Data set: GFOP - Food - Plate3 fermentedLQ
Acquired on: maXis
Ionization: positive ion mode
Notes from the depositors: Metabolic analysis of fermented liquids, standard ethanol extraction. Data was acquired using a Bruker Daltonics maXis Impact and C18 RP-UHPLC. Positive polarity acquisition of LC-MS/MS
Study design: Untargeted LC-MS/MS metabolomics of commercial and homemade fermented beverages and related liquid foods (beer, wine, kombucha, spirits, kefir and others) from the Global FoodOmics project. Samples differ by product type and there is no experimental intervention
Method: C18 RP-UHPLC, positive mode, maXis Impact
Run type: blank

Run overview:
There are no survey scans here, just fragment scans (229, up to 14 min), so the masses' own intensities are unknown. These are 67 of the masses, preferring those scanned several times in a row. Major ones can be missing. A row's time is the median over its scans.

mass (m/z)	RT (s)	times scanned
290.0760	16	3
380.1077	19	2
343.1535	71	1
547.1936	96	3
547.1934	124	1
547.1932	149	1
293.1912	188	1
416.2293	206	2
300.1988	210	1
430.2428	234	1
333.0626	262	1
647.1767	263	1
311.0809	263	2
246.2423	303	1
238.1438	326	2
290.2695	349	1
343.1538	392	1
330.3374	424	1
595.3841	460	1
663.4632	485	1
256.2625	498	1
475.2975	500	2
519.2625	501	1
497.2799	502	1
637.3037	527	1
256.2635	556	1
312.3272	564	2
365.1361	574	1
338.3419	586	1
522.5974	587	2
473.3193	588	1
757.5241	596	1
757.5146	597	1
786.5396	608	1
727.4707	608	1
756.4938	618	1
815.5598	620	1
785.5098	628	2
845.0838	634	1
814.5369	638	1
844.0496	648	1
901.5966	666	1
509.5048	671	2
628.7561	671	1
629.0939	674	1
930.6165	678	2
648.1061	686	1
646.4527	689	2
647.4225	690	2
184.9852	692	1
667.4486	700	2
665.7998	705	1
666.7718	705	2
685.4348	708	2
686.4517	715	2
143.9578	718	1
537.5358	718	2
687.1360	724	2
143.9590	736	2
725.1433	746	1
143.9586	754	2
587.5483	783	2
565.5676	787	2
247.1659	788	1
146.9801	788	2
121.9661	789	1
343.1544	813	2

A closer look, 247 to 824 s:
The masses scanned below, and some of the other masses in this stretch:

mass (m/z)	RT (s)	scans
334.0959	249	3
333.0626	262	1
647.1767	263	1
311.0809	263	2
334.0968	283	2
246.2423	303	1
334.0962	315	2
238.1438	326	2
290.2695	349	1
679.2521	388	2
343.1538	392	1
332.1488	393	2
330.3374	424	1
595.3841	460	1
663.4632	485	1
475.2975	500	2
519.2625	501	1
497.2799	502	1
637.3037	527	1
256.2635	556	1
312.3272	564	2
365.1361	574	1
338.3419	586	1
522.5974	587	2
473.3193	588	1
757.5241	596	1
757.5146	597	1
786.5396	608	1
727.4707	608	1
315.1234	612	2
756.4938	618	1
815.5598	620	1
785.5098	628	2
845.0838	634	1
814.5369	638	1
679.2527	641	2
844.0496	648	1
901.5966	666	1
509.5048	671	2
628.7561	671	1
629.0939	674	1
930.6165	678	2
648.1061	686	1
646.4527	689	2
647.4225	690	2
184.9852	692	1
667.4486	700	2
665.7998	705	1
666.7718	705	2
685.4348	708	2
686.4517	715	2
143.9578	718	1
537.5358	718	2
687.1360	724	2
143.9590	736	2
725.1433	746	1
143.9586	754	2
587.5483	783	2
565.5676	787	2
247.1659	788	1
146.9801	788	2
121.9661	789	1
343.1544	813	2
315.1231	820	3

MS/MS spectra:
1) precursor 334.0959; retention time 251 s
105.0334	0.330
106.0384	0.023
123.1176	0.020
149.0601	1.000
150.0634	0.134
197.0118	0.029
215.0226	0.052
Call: Ranked ion formulas (unconfirmed): C15H17N3O4P+, score 0.09.

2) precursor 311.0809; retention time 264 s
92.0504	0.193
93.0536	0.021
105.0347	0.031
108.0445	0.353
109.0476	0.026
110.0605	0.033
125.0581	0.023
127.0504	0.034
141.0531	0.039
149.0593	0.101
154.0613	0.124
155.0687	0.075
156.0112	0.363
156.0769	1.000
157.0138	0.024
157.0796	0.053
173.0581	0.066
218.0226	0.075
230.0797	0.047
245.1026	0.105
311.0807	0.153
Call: Likely Sulfadimethoxine, COc1cc(NS(=O)(=O)c2ccc(N)cc2)nc(OC)n1 (C12H14N4O4S, [M+H]+). (p = 0.79). Likely class: Benzene and substituted derivatives.
Assigned peaks:
  92.0504 = C6H6N+
  108.0445 = C6H6NO+
  149.0593 = C9H9O2+
  154.0613 = C6H8N3O2+
  156.0112 = C6H6NO2S+
  156.0769 = C6H10N3O2+
  218.0226 = C6H8N3O4S+ (loss of C6H7N)
  245.1026 = C12H13N4O2+ (loss of H2O2S)
  311.0807 = precursor
Chance of each structure for C12H14N4O4S [M+H]+:
  Sulfadimethoxine, COc1cc(NS(=O)(=O)c2ccc(N)cc2)nc(OC)n1: 0.79
  sulphamoprine, COc1cc(OC)nc(NS(=O)(=O)c2ccc(N)cc2)n1: 0.09
  Sulfadoxine, COc1ncnc(NS(=O)(=O)c2ccc(N)cc2)c1OC: 0.05
  other: 0.07

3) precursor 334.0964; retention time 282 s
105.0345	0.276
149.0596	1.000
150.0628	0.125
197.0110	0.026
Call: Unknown.

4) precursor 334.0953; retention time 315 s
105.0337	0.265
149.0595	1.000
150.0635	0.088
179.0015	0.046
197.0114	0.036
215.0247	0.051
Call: Ranked ion formulas (unconfirmed): C15H17N3O4P+, score 0.09.

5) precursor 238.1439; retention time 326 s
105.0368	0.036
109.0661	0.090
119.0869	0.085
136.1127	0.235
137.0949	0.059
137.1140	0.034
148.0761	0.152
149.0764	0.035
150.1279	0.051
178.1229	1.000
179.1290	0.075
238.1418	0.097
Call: C13H20NO3+; most likely C13H19NO3 as [M+H]+. No structure assigned. (p = 0.86).
Assigned peaks:
  109.0661 = C7H9O+
  119.0869 = C9H11+
  136.1127 = C9H14N+
  148.0761 = C9H10NO+ (loss of C4H10O2)
  150.1279 = C10H16N+ (loss of C3H4O3)
  178.1229 = C11H16NO+ (loss of C2H4O2)
  238.1418 = precursor

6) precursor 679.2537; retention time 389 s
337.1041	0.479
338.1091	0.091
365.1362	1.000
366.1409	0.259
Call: Ranked ion formulas (unconfirmed): C40H39O10+, score 0.21.

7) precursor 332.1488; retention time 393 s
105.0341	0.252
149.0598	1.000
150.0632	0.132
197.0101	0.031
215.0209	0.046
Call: [M+NH4]+ of C18H18O5; probably Diethylene glycol dibenzoate, O=C(OCCOCCOC(=O)c1ccccc1)c1ccccc1 or a near isomer. (p = 0.89). Likely class: Benzene and substituted derivatives.
Assigned peaks:
  105.0341 = C7H5O+
  149.0598 = C9H9O2+
Chance of each structure for C18H18O5 [M+NH4]+:
  Diethylene glycol dibenzoate, O=C(OCCOCCOC(=O)c1ccccc1)c1ccccc1: 0.49
  other: 0.51

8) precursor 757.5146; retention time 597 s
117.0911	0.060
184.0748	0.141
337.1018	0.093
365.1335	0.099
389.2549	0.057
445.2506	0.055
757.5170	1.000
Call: A weak lead: PS O-34:5, C40H70NO9P, [M+NH4]+. (p = 0.60).
Assigned peaks:
  117.0911 = C6H13O2+
  445.2506 = C21H38N2O6P+
  757.5170 = precursor

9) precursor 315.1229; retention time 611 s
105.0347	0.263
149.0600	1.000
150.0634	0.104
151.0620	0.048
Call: [M+H]+ of C18H18O5; probably Diethylene glycol dibenzoate, O=C(OCCOCCOC(=O)c1ccccc1)c1ccccc1 or a near isomer. (p = 0.89).
Assigned peaks:
  105.0347 = C7H5O+
  149.0600 = C9H9O2+
Chance of each structure for C18H18O5 [M+H]+:
  Diethylene glycol dibenzoate, O=C(OCCOCCOC(=O)c1ccccc1)c1ccccc1: 0.42
  other: 0.58

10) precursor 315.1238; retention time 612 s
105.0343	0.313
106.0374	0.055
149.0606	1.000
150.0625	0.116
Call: [M+H]+ of C18H18O5; probably Diethylene glycol dibenzoate, O=C(OCCOCCOC(=O)c1ccccc1)c1ccccc1 or a near isomer. (p = 0.89).
Assigned peaks:
  105.0343 = C7H5O+
  149.0606 = C9H9O2+
Chance of each structure for C18H18O5 [M+H]+:
  Diethylene glycol dibenzoate, O=C(OCCOCCOC(=O)c1ccccc1)c1ccccc1: 0.42
  other: 0.58

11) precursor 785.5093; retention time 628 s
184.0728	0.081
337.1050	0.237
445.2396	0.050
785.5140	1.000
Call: A weak lead: PS 35:5, C41H70NO10P, [M+NH4]+. (p = 0.53).
Assigned peaks:
  184.0728 = C5H15NO4P+
  785.5140 = precursor

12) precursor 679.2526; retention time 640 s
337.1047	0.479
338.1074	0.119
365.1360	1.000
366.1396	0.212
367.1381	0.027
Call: Ranked ion formulas (unconfirmed): C40H39O10+, score 0.14.

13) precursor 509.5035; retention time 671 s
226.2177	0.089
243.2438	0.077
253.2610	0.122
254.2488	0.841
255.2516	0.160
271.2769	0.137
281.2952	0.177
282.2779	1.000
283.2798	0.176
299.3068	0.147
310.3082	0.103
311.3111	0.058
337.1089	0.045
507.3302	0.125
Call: [M+H]+ of C32H64N2O2; a weak lead is N-[2-(tetradecanoylamino)ethyl]hexadecanamide, CCCCCCCCCCCCCCCC(=O)NCCNC(=O)CCCCCCCCCCCCC or something close to it. (p = 0.50). Likely class: Fatty Acyls.
Assigned peaks:
  226.2177 = C14H28NO+
  243.2438 = C14H31N2O+
  254.2488 = C16H32NO+
  271.2769 = C16H35N2O+
  281.2952 = C18H37N2+
  282.2779 = C18H36NO+
  299.3068 = C18H39N2O+

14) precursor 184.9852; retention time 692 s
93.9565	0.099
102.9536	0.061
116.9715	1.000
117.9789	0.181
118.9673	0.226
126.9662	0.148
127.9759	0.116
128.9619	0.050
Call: Likely inorganic or metal-containing ion. (p = 0.80)

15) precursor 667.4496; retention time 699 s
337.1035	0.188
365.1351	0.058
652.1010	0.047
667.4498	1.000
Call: Tentative composition C44H55N6+. (p = 0.51).
Assigned peaks:
  365.1351 = C29H17+
  667.4498 = precursor

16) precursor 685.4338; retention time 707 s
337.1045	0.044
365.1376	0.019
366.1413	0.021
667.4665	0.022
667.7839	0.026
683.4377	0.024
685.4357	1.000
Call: Tentative composition C42H63NaO4P+. This ion alone may not settle the call.

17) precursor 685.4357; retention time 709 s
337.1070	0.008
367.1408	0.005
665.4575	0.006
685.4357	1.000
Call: Tentative composition C42H63NaO4P+. This ion alone may not settle the call.

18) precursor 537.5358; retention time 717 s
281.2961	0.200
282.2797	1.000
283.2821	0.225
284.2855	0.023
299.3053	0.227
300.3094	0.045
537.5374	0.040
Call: [M+H]+ of C34H68N2O2; a weak lead is N-[2-(hexadecanoylamino)ethyl]hexadecanamide, CCCCCCCCCCCCCCCC(=O)NCCNC(=O)CCCCCCCCCCCCCCC or something close to it. (p = 0.68). Likely class: Fatty Acyls.
Assigned peaks:
  281.2961 = C18H37N2+
  282.2797 = C18H36NO+
  299.3053 = C18H39N2O+
  537.5374 = precursor

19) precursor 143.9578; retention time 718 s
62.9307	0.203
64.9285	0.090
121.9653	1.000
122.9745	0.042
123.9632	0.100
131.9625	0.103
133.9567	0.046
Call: Likely inorganic or metal-containing ion. (p = 0.80)

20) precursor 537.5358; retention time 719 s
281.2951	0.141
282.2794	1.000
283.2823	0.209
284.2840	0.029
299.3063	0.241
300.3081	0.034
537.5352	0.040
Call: [M+H]+ of C34H68N2O2; a weak lead is N-[2-(hexadecanoylamino)ethyl]hexadecanamide, CCCCCCCCCCCCCCCC(=O)NCCNC(=O)CCCCCCCCCCCCCCC or something close to it. (p = 0.68). Likely class: Fatty Acyls.
Assigned peaks:
  281.2951 = C18H37N2+
  282.2794 = C18H36NO+
  299.3063 = C18H39N2O+
  537.5352 = precursor

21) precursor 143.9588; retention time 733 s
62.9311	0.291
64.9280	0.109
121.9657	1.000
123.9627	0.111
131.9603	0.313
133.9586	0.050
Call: Likely inorganic or metal-containing ion. (p = 0.80)

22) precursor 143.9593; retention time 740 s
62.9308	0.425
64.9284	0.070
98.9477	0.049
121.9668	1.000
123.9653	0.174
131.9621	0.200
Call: Likely inorganic or metal-containing ion. (p = 0.80)

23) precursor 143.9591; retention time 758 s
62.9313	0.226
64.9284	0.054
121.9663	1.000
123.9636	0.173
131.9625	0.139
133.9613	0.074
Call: Likely inorganic or metal-containing ion. (p = 0.80)

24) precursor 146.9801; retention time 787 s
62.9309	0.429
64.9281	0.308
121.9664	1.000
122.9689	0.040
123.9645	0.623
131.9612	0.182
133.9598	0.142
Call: Likely inorganic or metal-containing ion. (p = 0.80)

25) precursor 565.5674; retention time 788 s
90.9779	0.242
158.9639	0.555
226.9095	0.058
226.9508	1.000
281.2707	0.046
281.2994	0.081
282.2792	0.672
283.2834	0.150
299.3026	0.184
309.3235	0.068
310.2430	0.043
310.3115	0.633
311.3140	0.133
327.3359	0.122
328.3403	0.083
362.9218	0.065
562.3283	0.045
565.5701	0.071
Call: Tentative composition C36H73N2O2+. This spectrum alone may not be enough to confirm it. Some main peaks are unassigned, so the spectrum may be mixed.

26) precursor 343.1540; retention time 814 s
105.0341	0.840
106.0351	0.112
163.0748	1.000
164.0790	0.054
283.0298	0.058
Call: [M+H]+ of C20H22O5; best candidate, uncertain: Di(propylene glycol) dibenzoate, CC(COCC(C)OC(=O)c1ccccc1)OC(=O)c1ccccc1. (p = 0.61). Likely class: Benzene and substituted derivatives.
Assigned peaks:
  105.0341 = C7H5O+
  163.0748 = C10H11O2+
Chance of each structure for C20H22O5 [M+H]+:
  Di(propylene glycol) dibenzoate, CC(COCC(C)OC(=O)c1ccccc1)OC(=O)c1ccccc1: 0.61
  2-(2-benzoyloxypropoxy)propyl benzoate, CC(COC(=O)c1ccccc1)OCC(C)OC(=O)c1ccccc1: 0.15
  3-(3-benzoyloxypropoxy)propyl benzoate, O=C(OCCCOCCCOC(=O)c1ccccc1)c1ccccc1: 0.11
  2-(1-benzoyloxypropan-2-yloxy)propyl benzoate, CC(COC(=O)c1ccccc1)OC(C)COC(=O)c1ccccc1: 0.06
  other: 0.07

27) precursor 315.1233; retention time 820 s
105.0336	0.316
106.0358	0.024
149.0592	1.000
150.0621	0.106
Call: [M+H]+ of C18H18O5; probably Diethylene glycol dibenzoate, O=C(OCCOCCOC(=O)c1ccccc1)c1ccccc1 or a near isomer. (p = 0.89).
Assigned peaks:
  105.0336 = C7H5O+
  149.0592 = C9H9O2+
Chance of each structure for C18H18O5 [M+H]+:
  Diethylene glycol dibenzoate, O=C(OCCOCCOC(=O)c1ccccc1)c1ccccc1: 0.42
  other: 0.58

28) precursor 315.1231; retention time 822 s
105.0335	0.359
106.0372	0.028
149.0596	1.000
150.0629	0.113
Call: [M+H]+ of C18H18O5; probably Diethylene glycol dibenzoate, O=C(OCCOCCOC(=O)c1ccccc1)c1ccccc1 or a near isomer. (p = 0.89).
Assigned peaks:
  105.0335 = C7H5O+
  149.0596 = C9H9O2+
Chance of each structure for C18H18O5 [M+H]+:
  Diethylene glycol dibenzoate, O=C(OCCOCCOC(=O)c1ccccc1)c1ccccc1: 0.42
  other: 0.58

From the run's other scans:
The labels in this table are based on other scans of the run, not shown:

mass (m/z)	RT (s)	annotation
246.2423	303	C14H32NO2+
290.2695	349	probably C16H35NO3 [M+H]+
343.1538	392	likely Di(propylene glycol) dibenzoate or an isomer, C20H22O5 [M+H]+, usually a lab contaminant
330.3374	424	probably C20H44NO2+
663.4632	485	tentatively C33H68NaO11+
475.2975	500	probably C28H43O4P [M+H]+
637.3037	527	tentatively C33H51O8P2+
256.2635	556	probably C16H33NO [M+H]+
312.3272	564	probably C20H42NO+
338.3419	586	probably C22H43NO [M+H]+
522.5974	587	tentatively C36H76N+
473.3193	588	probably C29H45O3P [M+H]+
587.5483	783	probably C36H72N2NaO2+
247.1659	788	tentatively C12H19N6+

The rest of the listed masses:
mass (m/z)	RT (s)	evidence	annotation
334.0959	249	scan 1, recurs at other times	not assigned (perhaps background, or a peak's tail)
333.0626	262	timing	probably [M+Na]+ of the molecule that gives 311.0809 (likely Sulfadimethoxine), often an added standard
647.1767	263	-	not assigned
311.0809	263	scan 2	likely Sulfadimethoxine, C12H14N4O4S [M+H]+, often an added standard
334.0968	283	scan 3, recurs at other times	not assigned (perhaps background, or a peak's tail)
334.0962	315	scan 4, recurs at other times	not assigned (perhaps background, or a peak's tail)
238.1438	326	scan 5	probably C13H19NO3 [M+H]+
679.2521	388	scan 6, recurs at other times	not assigned (perhaps background, or a peak's tail)
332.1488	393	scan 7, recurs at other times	likely Diethylene glycol dibenzoate or an isomer, C18H18O5 [M+NH4]+, usually a lab contaminant (perhaps background, or a peak's tail)
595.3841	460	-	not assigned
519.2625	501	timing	probably [M+2Na-H]+ of the molecule that gives 475.2975 (C28H43O4P)
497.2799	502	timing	probably [M+Na]+ of the molecule that gives 475.2975 (C28H43O4P)
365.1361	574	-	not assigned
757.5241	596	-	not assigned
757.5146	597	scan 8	tentatively PS O-34:5, C40H70NO9P [M+NH4]+
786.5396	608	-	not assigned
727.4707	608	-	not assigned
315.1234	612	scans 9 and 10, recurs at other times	likely Diethylene glycol dibenzoate or an isomer, C18H18O5 [M+H]+, usually a lab contaminant (perhaps background, or a peak's tail)
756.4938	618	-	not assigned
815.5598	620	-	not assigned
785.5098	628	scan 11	tentatively PS 35:5, C41H70NO10P [M+NH4]+
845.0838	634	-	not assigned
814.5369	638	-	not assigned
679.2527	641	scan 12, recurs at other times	not assigned (perhaps background, or a peak's tail)
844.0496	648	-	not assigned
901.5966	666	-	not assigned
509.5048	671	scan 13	tentatively N-[2-(tetradecanoylamino)ethyl]hexadecanamide or an isomer, C32H64N2O2 [M+H]+, usually a lab contaminant
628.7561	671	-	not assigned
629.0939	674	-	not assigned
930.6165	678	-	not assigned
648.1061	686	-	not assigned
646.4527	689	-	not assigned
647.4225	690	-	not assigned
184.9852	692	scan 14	probably an inorganic or metal-containing ion
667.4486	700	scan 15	tentatively C44H55N6+
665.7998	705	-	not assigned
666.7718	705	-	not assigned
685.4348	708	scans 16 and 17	tentatively C42H63NaO4P+
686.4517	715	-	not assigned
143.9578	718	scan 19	probably an inorganic or metal-containing ion
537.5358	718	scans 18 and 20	tentatively N-[2-(hexadecanoylamino)ethyl]hexadecanamide or an isomer, C34H68N2O2 [M+H]+, usually a lab contaminant
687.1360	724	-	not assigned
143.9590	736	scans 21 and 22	probably an inorganic or metal-containing ion
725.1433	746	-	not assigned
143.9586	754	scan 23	probably an inorganic or metal-containing ion
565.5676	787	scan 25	tentatively C36H73N2O2+ (the spectrum may be mixed)
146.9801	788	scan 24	probably an inorganic or metal-containing ion
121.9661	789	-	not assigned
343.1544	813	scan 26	tentatively Di(propylene glycol) dibenzoate, C20H22O5 [M+H]+, usually a lab contaminant
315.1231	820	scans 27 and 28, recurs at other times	likely Diethylene glycol dibenzoate or an isomer, C18H18O5 [M+H]+, usually a lab contaminant (perhaps background, or a peak's tail)

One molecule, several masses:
- At 263 s, 2 masses probably come from one molecule, likely Sulfadimethoxine (C12H14N4O4S), often an added standard: 311.0809 [M+H]+ and 333.0626 [M+Na]+.
- At 500 s, 3 masses probably come from one molecule, C28H43O4P: 475.2975 [M+H]+, 497.2799 [M+Na]+ and 519.2625 [M+2Na-H]+.